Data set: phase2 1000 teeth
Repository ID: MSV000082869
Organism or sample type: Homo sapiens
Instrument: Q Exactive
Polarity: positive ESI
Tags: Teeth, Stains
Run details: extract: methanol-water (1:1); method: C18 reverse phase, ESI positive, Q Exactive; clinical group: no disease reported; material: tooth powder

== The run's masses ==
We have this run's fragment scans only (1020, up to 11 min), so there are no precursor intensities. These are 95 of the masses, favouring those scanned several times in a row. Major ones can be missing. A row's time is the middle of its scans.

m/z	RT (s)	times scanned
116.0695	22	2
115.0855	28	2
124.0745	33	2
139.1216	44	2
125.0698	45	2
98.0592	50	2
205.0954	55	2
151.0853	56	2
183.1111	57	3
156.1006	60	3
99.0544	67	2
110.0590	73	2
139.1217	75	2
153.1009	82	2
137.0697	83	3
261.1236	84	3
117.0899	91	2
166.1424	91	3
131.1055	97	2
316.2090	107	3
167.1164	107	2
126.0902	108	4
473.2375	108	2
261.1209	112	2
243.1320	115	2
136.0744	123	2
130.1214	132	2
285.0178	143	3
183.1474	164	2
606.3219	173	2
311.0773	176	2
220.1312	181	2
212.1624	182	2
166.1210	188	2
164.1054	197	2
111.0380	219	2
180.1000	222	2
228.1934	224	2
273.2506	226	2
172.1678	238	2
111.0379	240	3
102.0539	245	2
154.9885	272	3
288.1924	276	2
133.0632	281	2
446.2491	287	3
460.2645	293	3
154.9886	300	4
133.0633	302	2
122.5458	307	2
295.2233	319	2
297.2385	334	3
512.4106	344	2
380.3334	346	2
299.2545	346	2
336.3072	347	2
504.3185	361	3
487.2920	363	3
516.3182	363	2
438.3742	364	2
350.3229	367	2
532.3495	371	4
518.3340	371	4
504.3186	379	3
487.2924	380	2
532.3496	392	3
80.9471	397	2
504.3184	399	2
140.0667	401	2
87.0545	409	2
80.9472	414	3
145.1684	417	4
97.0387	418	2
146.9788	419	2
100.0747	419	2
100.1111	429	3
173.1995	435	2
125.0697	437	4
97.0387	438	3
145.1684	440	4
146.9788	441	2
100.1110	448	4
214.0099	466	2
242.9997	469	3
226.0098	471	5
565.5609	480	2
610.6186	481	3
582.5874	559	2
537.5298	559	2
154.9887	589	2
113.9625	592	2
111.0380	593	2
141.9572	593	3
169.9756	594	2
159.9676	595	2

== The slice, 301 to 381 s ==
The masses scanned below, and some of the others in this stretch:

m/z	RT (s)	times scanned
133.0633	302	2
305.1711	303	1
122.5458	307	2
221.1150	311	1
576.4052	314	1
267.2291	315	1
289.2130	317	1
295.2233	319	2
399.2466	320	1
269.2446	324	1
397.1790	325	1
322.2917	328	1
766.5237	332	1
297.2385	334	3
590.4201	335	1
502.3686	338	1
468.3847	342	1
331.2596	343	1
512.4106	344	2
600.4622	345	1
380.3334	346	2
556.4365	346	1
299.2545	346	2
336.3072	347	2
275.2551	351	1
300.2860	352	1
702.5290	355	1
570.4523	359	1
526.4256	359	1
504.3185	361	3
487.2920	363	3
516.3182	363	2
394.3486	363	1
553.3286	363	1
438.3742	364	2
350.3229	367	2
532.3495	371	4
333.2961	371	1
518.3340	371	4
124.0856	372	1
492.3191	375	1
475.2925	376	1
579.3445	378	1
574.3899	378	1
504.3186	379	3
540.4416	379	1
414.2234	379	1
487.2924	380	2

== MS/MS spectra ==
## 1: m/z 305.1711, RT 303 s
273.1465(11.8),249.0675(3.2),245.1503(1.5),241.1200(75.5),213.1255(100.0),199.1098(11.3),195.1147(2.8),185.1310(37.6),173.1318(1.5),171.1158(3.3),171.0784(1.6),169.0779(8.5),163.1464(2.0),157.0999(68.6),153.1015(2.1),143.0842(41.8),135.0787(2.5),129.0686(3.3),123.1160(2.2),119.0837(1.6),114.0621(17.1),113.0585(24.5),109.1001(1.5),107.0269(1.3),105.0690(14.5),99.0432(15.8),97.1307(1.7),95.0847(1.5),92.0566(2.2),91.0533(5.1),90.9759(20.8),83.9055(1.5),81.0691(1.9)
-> Composition C18H25O4+; not identified further.
Annotated peaks: 91.0533: C7H7+; 99.0432: C5H7O2+; 105.0690: C8H9+; 113.0585: C6H9O2+; 143.0842: C11H11+; 157.0999: C12H13+; 185.1310: C14H17+; 199.1098: C14H15O+; 213.1255: C15H17O+; 241.1200: C16H17O2+; 273.1465: C17H21O3+

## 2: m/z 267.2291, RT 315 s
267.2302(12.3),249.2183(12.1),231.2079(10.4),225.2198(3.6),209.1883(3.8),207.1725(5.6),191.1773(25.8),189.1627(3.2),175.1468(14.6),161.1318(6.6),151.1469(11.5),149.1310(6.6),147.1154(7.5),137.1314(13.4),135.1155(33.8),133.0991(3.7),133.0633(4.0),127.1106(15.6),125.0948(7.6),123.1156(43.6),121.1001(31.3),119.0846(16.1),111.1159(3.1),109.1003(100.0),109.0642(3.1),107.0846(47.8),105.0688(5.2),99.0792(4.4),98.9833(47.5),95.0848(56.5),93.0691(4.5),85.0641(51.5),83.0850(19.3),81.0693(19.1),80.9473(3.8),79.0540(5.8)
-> C17H31O2+; most likely C17H30O2 as [M+H]+. No structure assigned.
Annotated peaks: 79.0540: C6H7+; 81.0693: C6H9+; 83.0850: C6H11+; 85.0641: C5H9O+; 93.0691: C7H9+; 95.0848: C7H11+; 99.0792: C6H11O+; 105.0688: C8H9+; 107.0846: C8H11+; 109.1003: C8H13+; 119.0846: C9H11+; 121.1001: C9H13+; 123.1156: C9H15+; 125.0948: C8H13O+; 127.1106: C8H15O+; 135.1155: C10H15+; 137.1314: C10H17+; 149.1310: C11H17+; 151.1469: C11H19+; 191.1773: C14H23+; 207.1725: C14H23O+; 231.2079: C17H27+; 249.2183: C17H29O+; 267.2302: precursor

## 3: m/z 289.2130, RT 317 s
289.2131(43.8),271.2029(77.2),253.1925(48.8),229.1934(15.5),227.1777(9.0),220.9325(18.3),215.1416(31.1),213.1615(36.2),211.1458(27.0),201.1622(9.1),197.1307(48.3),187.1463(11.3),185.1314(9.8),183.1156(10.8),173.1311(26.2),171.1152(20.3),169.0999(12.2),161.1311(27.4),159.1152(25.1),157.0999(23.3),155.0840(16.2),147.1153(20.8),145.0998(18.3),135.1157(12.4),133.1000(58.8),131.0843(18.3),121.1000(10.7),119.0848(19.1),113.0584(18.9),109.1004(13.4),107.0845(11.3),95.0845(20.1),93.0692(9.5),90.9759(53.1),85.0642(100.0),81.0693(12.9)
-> Composition C19H29O2+; not identified further.
Chance of each structure: Dehydroepiandrosterone, CC12CCC3C(CC=C4CC(O)CCC43C)C1CCC2=O as [M+H]+, p=11%; CC12CC(O)C3C(CCC4CC(O)CCC43C)C1CCC2=O as [M+H-H2O]+, p=8%; CC12CCC3C(CCC4C5OC5CCC34C)C1CCC2=O as [M+H]+, p=5%; CC12CCC3C(CCC45OC4CCCC35C)C1CCC2=O as [M+H]+, p=5%; 6,17-Dihydroxyandrostan-3-one #, CC12CCC3C(CC(O)C4CC(=O)CCC43C)C1CCC2O as [M+H-H2O]+, p=3%; not listed, p=68%
Annotated peaks: 81.0693: C6H9+; 85.0642: C5H9O+; 93.0692: C7H9+; 95.0845: C7H11+; 107.0845: C8H11+; 109.1004: C8H13+; 113.0584: C6H9O2+; 119.0848: C9H11+; 121.1000: C9H13+; 131.0843: C10H11+; 133.1000: C10H13+; 135.1157: C10H15+; 145.0998: C11H13+; 147.1153: C11H15+; 155.0840: C12H11+; 157.0999: C12H13+; 159.1152: C12H15+; 161.1311: C12H17+; 171.1152: C13H15+; 173.1311: C13H17+; 185.1314: C14H17+; 187.1463: C14H19+; 201.1622: C15H21+; 211.1458: C16H19+; 213.1615: C16H21+; 215.1416: C15H19O+; 227.1777: C17H23+; 229.1934: C17H25+; 253.1925: C19H25+; 271.2029: C19H27O+; 289.2131: precursor

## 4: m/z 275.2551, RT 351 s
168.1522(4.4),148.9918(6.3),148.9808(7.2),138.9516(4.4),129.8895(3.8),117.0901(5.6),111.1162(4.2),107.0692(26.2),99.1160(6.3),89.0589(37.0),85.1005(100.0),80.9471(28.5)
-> C16H35O3+; most likely C16H34O3 as [M+H]+. No structure assigned. Class: Organooxygen compounds.
Annotated peaks: 85.1005: C6H13+; 99.1160: C7H15+; 107.0692: C4H11O3+; 111.1162: C8H15+; 117.0901: C6H13O2+

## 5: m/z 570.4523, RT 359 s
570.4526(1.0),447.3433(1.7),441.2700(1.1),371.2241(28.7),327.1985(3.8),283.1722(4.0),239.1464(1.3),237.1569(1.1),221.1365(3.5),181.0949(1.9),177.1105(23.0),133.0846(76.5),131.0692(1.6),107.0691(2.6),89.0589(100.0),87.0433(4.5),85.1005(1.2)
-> C29H64NO9+; most likely C29H60O9 as [M+NH4]+. No structure assigned. Class: Organooxygen compounds.
Chance of each structure for C29H60O9 [M+NH4]+: CCCCCCCCCCCC(C)OCCOCCOCCOCCOCCOCCOCCOCCO, p=26%; CCCCCCCCCCCCCOCCOCCOCCOCCOCCOCCOCCOCCO, p=14%; CCCCCCCCCCC(CC)OCCOCCOCCOCCOCCOCCOCCOCCO (in silico), p=4%; CCCCCCC(CCCCCC)OCCOCCOCCOCCOCCOCCOCCOCCO (in silico), p=3%; not listed, p=53%
Annotated peaks: 87.0433: C4H7O2+; 89.0589: C4H9O2+; 133.0846: C6H13O3+; 177.1105: C8H17O4+; 283.1722: C12H27O7+; 371.2241: C16H35O9+; 570.4526: precursor

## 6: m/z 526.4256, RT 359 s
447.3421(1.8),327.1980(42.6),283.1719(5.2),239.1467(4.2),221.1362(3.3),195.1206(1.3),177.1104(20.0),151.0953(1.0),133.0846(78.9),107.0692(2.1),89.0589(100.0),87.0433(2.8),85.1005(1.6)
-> C27H60NO8+; most likely C27H56O8 as [M+NH4]+. No structure assigned. Class: Organooxygen compounds.
Chance of each structure for C27H56O8 [M+NH4]+: CCCCCCCCCCCCCOCCOCCOCCOCCOCCOCCOCCO, p=19%; CCCCCCCCCCCC(C)OCCOCCOCCOCCOCCOCCOCCO (in silico), p=10%; not listed, p=71%
Annotated peaks: 239.1467: C10H23O6+; 283.1719: C12H27O7+; 327.1980: C14H31O8+

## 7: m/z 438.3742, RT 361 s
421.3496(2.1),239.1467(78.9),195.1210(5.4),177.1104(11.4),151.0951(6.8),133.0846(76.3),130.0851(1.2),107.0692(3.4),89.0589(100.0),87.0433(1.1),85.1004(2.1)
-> C23H52NO6+; most likely C23H48O6 as [M+NH4]+. No structure assigned. Class: Organooxygen compounds.
Chance of each structure for C23H48O6 [M+NH4]+: 2-[2-[2-[2-(2-tridecoxyethoxy)ethoxy]ethoxy]ethoxy]ethanol, CCCCCCCCCCCCCOCCOCCOCCOCCOCCO, p=20%; CCCCCCCCCCCC(C)OCCOCCOCCOCCOCCO (in silico), p=11%; not listed, p=69%
Annotated peaks: 151.0951: C6H15O4+; 195.1210: C8H19O5+; 239.1467: C10H23O6+

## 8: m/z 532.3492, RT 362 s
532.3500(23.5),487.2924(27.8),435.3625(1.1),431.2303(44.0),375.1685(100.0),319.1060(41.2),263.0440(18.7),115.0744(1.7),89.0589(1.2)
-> Ion formula probably C24H54NO9S+. A better scan would help confirm this.

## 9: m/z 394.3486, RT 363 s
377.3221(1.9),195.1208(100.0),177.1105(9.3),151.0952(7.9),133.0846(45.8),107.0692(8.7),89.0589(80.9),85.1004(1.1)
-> C21H48NO5+; most likely C21H44O5 as [M+NH4]+. No structure assigned. Class: Organooxygen compounds.
Chance of each structure for C21H44O5 [M+NH4]+: 2-[2-[2-(2-tridecoxyethoxy)ethoxy]ethoxy]ethanol, CCCCCCCCCCCCCOCCOCCOCCOCCO, p=13%; 2-[2-[2-(2-tridecan-7-yloxyethoxy)ethoxy]ethoxy]ethanol, CCCCCCC(CCCCCC)OCCOCCOCCOCCO, p=6%; CCCCCCCCCCCC(C)OCCOCCOCCOCCO (in silico), p=4%; not listed, p=77%
Annotated peaks: 107.0692: C4H11O3+; 151.0952: C6H15O4+; 195.1208: C8H19O5+

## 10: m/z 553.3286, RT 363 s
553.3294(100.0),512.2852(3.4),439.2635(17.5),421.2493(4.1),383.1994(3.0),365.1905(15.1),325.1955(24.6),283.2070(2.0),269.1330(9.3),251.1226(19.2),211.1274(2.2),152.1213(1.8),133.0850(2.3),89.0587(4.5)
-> Ion formula probably C28H50NaO9+.
Chance of each structure for C28H50O9 [M+Na]+: CCCCOC(=O)CCCCCOC(=O)CCCCCOC(=O)CCCCCOC(=O)CCCCCO, p=5%; CCCCCCC=CCC(CC(=O)OC(CCCCCCC)CC(=O)O)OC1OC(C)C(O)C(O)C1O, p=5%; CCCCC=CCCCC(CC(=O)OC(CCCCCCC)CC(=O)O)OC1OC(C)C(O)C(O)C1O, p=4%; not listed, p=86%
Annotated peaks: 89.0587: C4H9O2+; 133.0850: C6H13O3+; 251.1226: C12H20NaO4+; 269.1330: C12H22NaO5+; 325.1955: C16H30NaO5+; 365.1905: C18H30NaO6+; 383.1994: C18H32NaO7+; 553.3294: precursor

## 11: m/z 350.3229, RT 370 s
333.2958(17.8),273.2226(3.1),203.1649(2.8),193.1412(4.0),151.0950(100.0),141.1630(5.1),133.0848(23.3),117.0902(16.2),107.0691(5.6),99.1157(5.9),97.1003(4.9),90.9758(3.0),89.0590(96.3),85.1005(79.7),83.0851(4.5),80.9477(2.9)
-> C19H44NO4+; most likely C19H40O4 as [M+NH4]+. No structure assigned. Class: Organooxygen compounds.
Chance of each structure for C19H40O4 [M+NH4]+: 2-[2-(2-tridecoxyethoxy)ethoxy]ethanol, CCCCCCCCCCCCCOCCOCCOCCO, p=46%; 2-[2-[2-(11-methyldodecoxy)ethoxy]ethoxy]ethanol, CC(C)CCCCCCCCCCOCCOCCOCCO, p=5%; CCCCCCCCCCCCOCCCOCCOCCO (in silico), p=3%; not listed, p=46%
Annotated peaks: 83.0851: C6H11+; 85.1005: C6H13+; 97.1003: C7H13+; 99.1157: C7H15+; 107.0691: C4H11O3+; 117.0902: C6H13O2+; 141.1630: C10H21+; 151.0950: C6H15O4+; 333.2958: C19H41O4+

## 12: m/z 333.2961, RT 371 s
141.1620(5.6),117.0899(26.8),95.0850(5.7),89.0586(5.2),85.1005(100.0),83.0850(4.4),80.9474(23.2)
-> Elutes with scan 11, and together they fit one molecule, C19H40O4, as [M+NH4]+ there and [M+H]+ here. The ion is then C19H41O4+.
Chance of each structure for C19H40O4 [M+H]+: 1-[1-(1-decoxypropan-2-yloxy)propan-2-yloxy]propan-2-ol, CCCCCCCCCCOCC(C)OCC(C)OCC(C)O, p=26%; 2-[2-(2-tridecoxyethoxy)ethoxy]ethanol, CCCCCCCCCCCCCOCCOCCOCCO, p=11%; CC(CO)OCC(C)OCC(C)OC(C)(C)C(C)CC(C)(C)C, p=3%; not listed, p=60%
Annotated peaks: 83.0850: C6H11+; 85.1005: C6H13+; 95.0850: C7H11+; 117.0899: C6H13O2+; 141.1620: C10H21+

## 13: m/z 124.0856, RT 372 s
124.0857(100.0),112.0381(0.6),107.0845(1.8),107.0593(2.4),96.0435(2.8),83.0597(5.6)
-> Composition C6H10N3+; not identified further.
Annotated peaks: 83.0597: C4H7N2+; 107.0593: C6H7N2+; 124.0857: precursor

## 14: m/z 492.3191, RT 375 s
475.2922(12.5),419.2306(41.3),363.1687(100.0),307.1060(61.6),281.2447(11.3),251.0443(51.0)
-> [M+NH4]+ of C28H43O4P; best candidate, uncertain: bis(2,4-ditert-butylphenyl) hydrogen phosphate, CC(C)(C)c1ccc(OP(=O)(O)Oc2ccc(C(C)(C)C)cc2C(C)(C)C)c(C(C)(C)C)c1. Class: Organic phosphoric acids and derivatives.
Chance of each structure for C28H43O4P [M+NH4]+: bis(2,4-ditert-butylphenyl) hydrogen phosphate, CC(C)(C)c1ccc(OP(=O)(O)Oc2ccc(C(C)(C)C)cc2C(C)(C)C)c(C(C)(C)C)c1, p=63%; bis(2,6-ditert-butylphenyl) hydrogen phosphate, CC(C)(C)c1cccc(C(C)(C)C)c1OP(=O)(O)Oc1c(C(C)(C)C)cccc1C(C)(C)C, p=4%; bis(3,5-ditert-butylphenyl) hydrogen phosphate, CC(C)(C)c1cc(OP(=O)(O)Oc2cc(C(C)(C)C)cc(C(C)(C)C)c2)cc(C(C)(C)C)c1, p=3%; not listed, p=30%
Annotated peaks: 251.0443: C12H12O4P+; 307.1060: C16H20O4P+; 363.1687: C20H28O4P+; 419.2306: C24H36O4P+; 475.2922: C28H44O4P+

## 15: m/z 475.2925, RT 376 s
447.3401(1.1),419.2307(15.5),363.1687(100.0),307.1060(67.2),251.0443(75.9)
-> Elutes with scan 14, and the two masses fit one molecule, C28H43O4P, as [M+NH4]+ there and [M+H]+ here. [M+H]+ of C28H43O4P; best candidate, uncertain: bis(2,4-ditert-butylphenyl) hydrogen phosphate, CC(C)(C)c1ccc(OP(=O)(O)Oc2ccc(C(C)(C)C)cc2C(C)(C)C)c(C(C)(C)C)c1. Class: Organic phosphoric acids and derivatives.
Chance of each structure for C28H43O4P [M+H]+: bis(2,4-ditert-butylphenyl) hydrogen phosphate, CC(C)(C)c1ccc(OP(=O)(O)Oc2ccc(C(C)(C)C)cc2C(C)(C)C)c(C(C)(C)C)c1, p=51%; not listed, p=49%
Annotated peaks: 251.0443: C12H12O4P+; 307.1060: C16H20O4P+; 363.1687: C20H28O4P+; 419.2307: C24H36O4P+

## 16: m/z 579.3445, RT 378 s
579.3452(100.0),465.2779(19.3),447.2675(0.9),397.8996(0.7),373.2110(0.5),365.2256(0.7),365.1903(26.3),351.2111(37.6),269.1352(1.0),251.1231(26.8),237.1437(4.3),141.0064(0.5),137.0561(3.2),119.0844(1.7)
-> C30H52NaO9+; most likely C30H52O9 as [M+Na]+. No structure assigned.
Annotated peaks: 119.0844: C9H11+; 137.0561: C6H10NaO2+; 237.1437: C12H22NaO3+; 251.1231: C12H20NaO4+; 351.2111: C18H32NaO5+; 365.1903: C18H30NaO6+; 465.2779: C24H42NaO7+; 579.3452: precursor

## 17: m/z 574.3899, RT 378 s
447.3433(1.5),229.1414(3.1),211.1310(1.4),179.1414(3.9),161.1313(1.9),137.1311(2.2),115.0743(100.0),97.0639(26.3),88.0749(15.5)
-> Comes out with scan 16, and together they fit one molecule, C30H52O9, as [M+Na]+ there and [M+NH4]+ here. So this ion is probably C30H56NO9+.
Annotated peaks: 88.0749: C4H10NO+; 97.0639: C6H9O+; 115.0743: C6H11O2+

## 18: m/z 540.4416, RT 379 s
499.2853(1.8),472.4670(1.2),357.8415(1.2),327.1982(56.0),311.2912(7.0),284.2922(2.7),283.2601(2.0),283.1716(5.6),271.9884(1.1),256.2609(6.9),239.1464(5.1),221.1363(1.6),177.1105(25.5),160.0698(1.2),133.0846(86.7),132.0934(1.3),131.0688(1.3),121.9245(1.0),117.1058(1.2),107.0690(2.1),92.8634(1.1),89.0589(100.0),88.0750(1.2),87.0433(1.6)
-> Tentatively CCCCCCCCCCCCCCOCCOCCOCCOCCOCCOCCOCCO or a related isomer (C28H58O8, [M+NH4]+). Class: Organooxygen compounds.
Annotated peaks: 239.1464: C10H23O6+; 256.2609: C16H34NO+; 283.1716: C12H27O7+; 327.1982: C14H31O8+

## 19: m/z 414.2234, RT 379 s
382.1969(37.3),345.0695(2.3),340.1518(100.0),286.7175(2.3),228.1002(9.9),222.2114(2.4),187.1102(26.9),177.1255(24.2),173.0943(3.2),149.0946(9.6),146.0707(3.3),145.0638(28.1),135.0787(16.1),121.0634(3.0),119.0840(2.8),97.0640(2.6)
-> Ion formula probably C24H32NO5+.
Annotated peaks: 135.0787: C9H11O+; 145.0638: C10H9O+; 149.0946: C10H13O+; 177.1255: C12H17O+; 187.1102: C13H15O+; 228.1002: C14H14NO2+; 340.1518: C20H22NO4+; 382.1969: C23H28NO4+

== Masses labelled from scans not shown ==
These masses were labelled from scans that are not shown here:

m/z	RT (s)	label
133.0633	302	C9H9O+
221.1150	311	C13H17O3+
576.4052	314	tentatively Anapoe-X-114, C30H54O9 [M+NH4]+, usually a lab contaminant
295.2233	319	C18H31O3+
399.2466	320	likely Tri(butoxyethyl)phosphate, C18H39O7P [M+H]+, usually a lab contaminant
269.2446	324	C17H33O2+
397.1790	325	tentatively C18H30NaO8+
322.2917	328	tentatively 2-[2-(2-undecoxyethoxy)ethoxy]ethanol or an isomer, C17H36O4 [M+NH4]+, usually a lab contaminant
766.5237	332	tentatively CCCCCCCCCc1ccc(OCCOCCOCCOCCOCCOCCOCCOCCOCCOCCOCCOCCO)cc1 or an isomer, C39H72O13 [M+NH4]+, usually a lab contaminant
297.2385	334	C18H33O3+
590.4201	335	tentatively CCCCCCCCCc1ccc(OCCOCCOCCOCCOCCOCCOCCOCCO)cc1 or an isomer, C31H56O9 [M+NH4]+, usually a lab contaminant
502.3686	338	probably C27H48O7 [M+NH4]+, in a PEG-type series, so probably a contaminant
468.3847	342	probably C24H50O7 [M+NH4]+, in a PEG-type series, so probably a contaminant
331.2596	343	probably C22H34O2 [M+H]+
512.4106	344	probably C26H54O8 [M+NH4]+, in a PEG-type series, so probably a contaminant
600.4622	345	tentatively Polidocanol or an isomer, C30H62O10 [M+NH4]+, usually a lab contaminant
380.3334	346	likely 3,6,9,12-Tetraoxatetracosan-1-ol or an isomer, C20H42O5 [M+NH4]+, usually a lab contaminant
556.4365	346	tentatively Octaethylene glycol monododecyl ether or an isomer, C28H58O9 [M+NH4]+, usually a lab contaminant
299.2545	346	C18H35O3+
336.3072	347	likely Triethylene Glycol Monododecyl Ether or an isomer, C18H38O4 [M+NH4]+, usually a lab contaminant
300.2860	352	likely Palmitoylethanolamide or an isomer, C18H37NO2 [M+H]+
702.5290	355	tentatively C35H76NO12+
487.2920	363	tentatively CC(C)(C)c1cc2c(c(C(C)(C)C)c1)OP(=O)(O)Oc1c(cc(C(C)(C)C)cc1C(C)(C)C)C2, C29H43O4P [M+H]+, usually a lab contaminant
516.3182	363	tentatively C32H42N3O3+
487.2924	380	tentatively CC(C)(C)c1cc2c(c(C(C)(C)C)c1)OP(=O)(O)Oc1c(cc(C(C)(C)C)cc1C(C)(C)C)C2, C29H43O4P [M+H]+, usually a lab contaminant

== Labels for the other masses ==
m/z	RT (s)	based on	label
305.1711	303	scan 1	C18H25O4+
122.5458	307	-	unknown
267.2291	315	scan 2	probably C17H30O2 [M+H]+
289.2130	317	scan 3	C19H29O2+
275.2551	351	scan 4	probably C16H34O3 [M+H]+
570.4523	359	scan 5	probably C29H60O9 [M+NH4]+, in a PEG-type series, so probably a contaminant
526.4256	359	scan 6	probably C27H56O8 [M+NH4]+, in a PEG-type series, so probably a contaminant
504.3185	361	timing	probably [M+NH4]+ of the molecule that gives 487.2920 (C29H43O4P), usually a lab contaminant
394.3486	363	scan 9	probably C21H44O5 [M+NH4]+, in a PEG-type series, so probably a contaminant
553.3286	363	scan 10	tentatively C28H50NaO9+
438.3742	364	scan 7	probably C23H48O6 [M+NH4]+, in a PEG-type series, so probably a contaminant
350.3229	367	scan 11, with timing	probably [M+NH4]+ of the molecule that gives 333.2961 (C19H40O4)
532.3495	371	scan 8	tentatively C24H54NO9S+
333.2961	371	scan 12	probably C19H40O4 [M+H]+
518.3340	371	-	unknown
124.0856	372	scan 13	C6H10N3+
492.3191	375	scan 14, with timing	probably [M+NH4]+ of the molecule that gives 475.2925 (C28H43O4P), usually a lab contaminant
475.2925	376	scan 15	tentatively bis(2,4-ditert-butylphenyl) hydrogen phosphate, C28H43O4P [M+H]+, usually a lab contaminant
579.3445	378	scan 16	probably C30H52O9 [M+Na]+
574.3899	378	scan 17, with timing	probably [M+NH4]+ of the molecule that gives 579.3445 (C30H52O9)
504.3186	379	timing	probably [M+NH4]+ of the molecule that gives 487.2924 (C29H43O4P), usually a lab contaminant
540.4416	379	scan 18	tentatively CCCCCCCCCCCCCCOCCOCCOCCOCCOCCOCCOCCO or an isomer, C28H58O8 [M+NH4]+, usually a lab contaminant
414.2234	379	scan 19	tentatively C24H32NO5+

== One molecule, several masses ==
- At 363 s, 2 masses probably come from one molecule, tentatively CC(C)(C)c1cc2c(c(C(C)(C)C)c1)OP(=O)(O)Oc1c(cc(C(C)(C)C)cc1C(C)(C)C)C2 (C29H43O4P), usually a lab contaminant: 487.2920 [M+H]+ and 504.3185 [M+NH4]+.
- At 371 s, 2 masses probably come from one molecule, C19H40O4: 333.2961 [M+H]+ and 350.3229 [M+NH4]+.
- At 376 s, 2 masses probably come from one molecule, tentatively bis(2,4-ditert-butylphenyl) hydrogen phosphate (C28H43O4P), usually a lab contaminant: 475.2925 [M+H]+ and 492.3191 [M+NH4]+.
- At 378 s, 2 masses probably come from one molecule, C30H52O9: 579.3445 [M+Na]+ and 574.3899 [M+NH4]+.
- At 380 s, 2 masses probably come from one molecule, tentatively CC(C)(C)c1cc2c(c(C(C)(C)C)c1)OP(=O)(O)Oc1c(cc(C(C)(C)C)cc1C(C)(C)C)C2 (C29H43O4P), usually a lab contaminant: 487.2924 [M+H]+ and 504.3186 [M+NH4]+.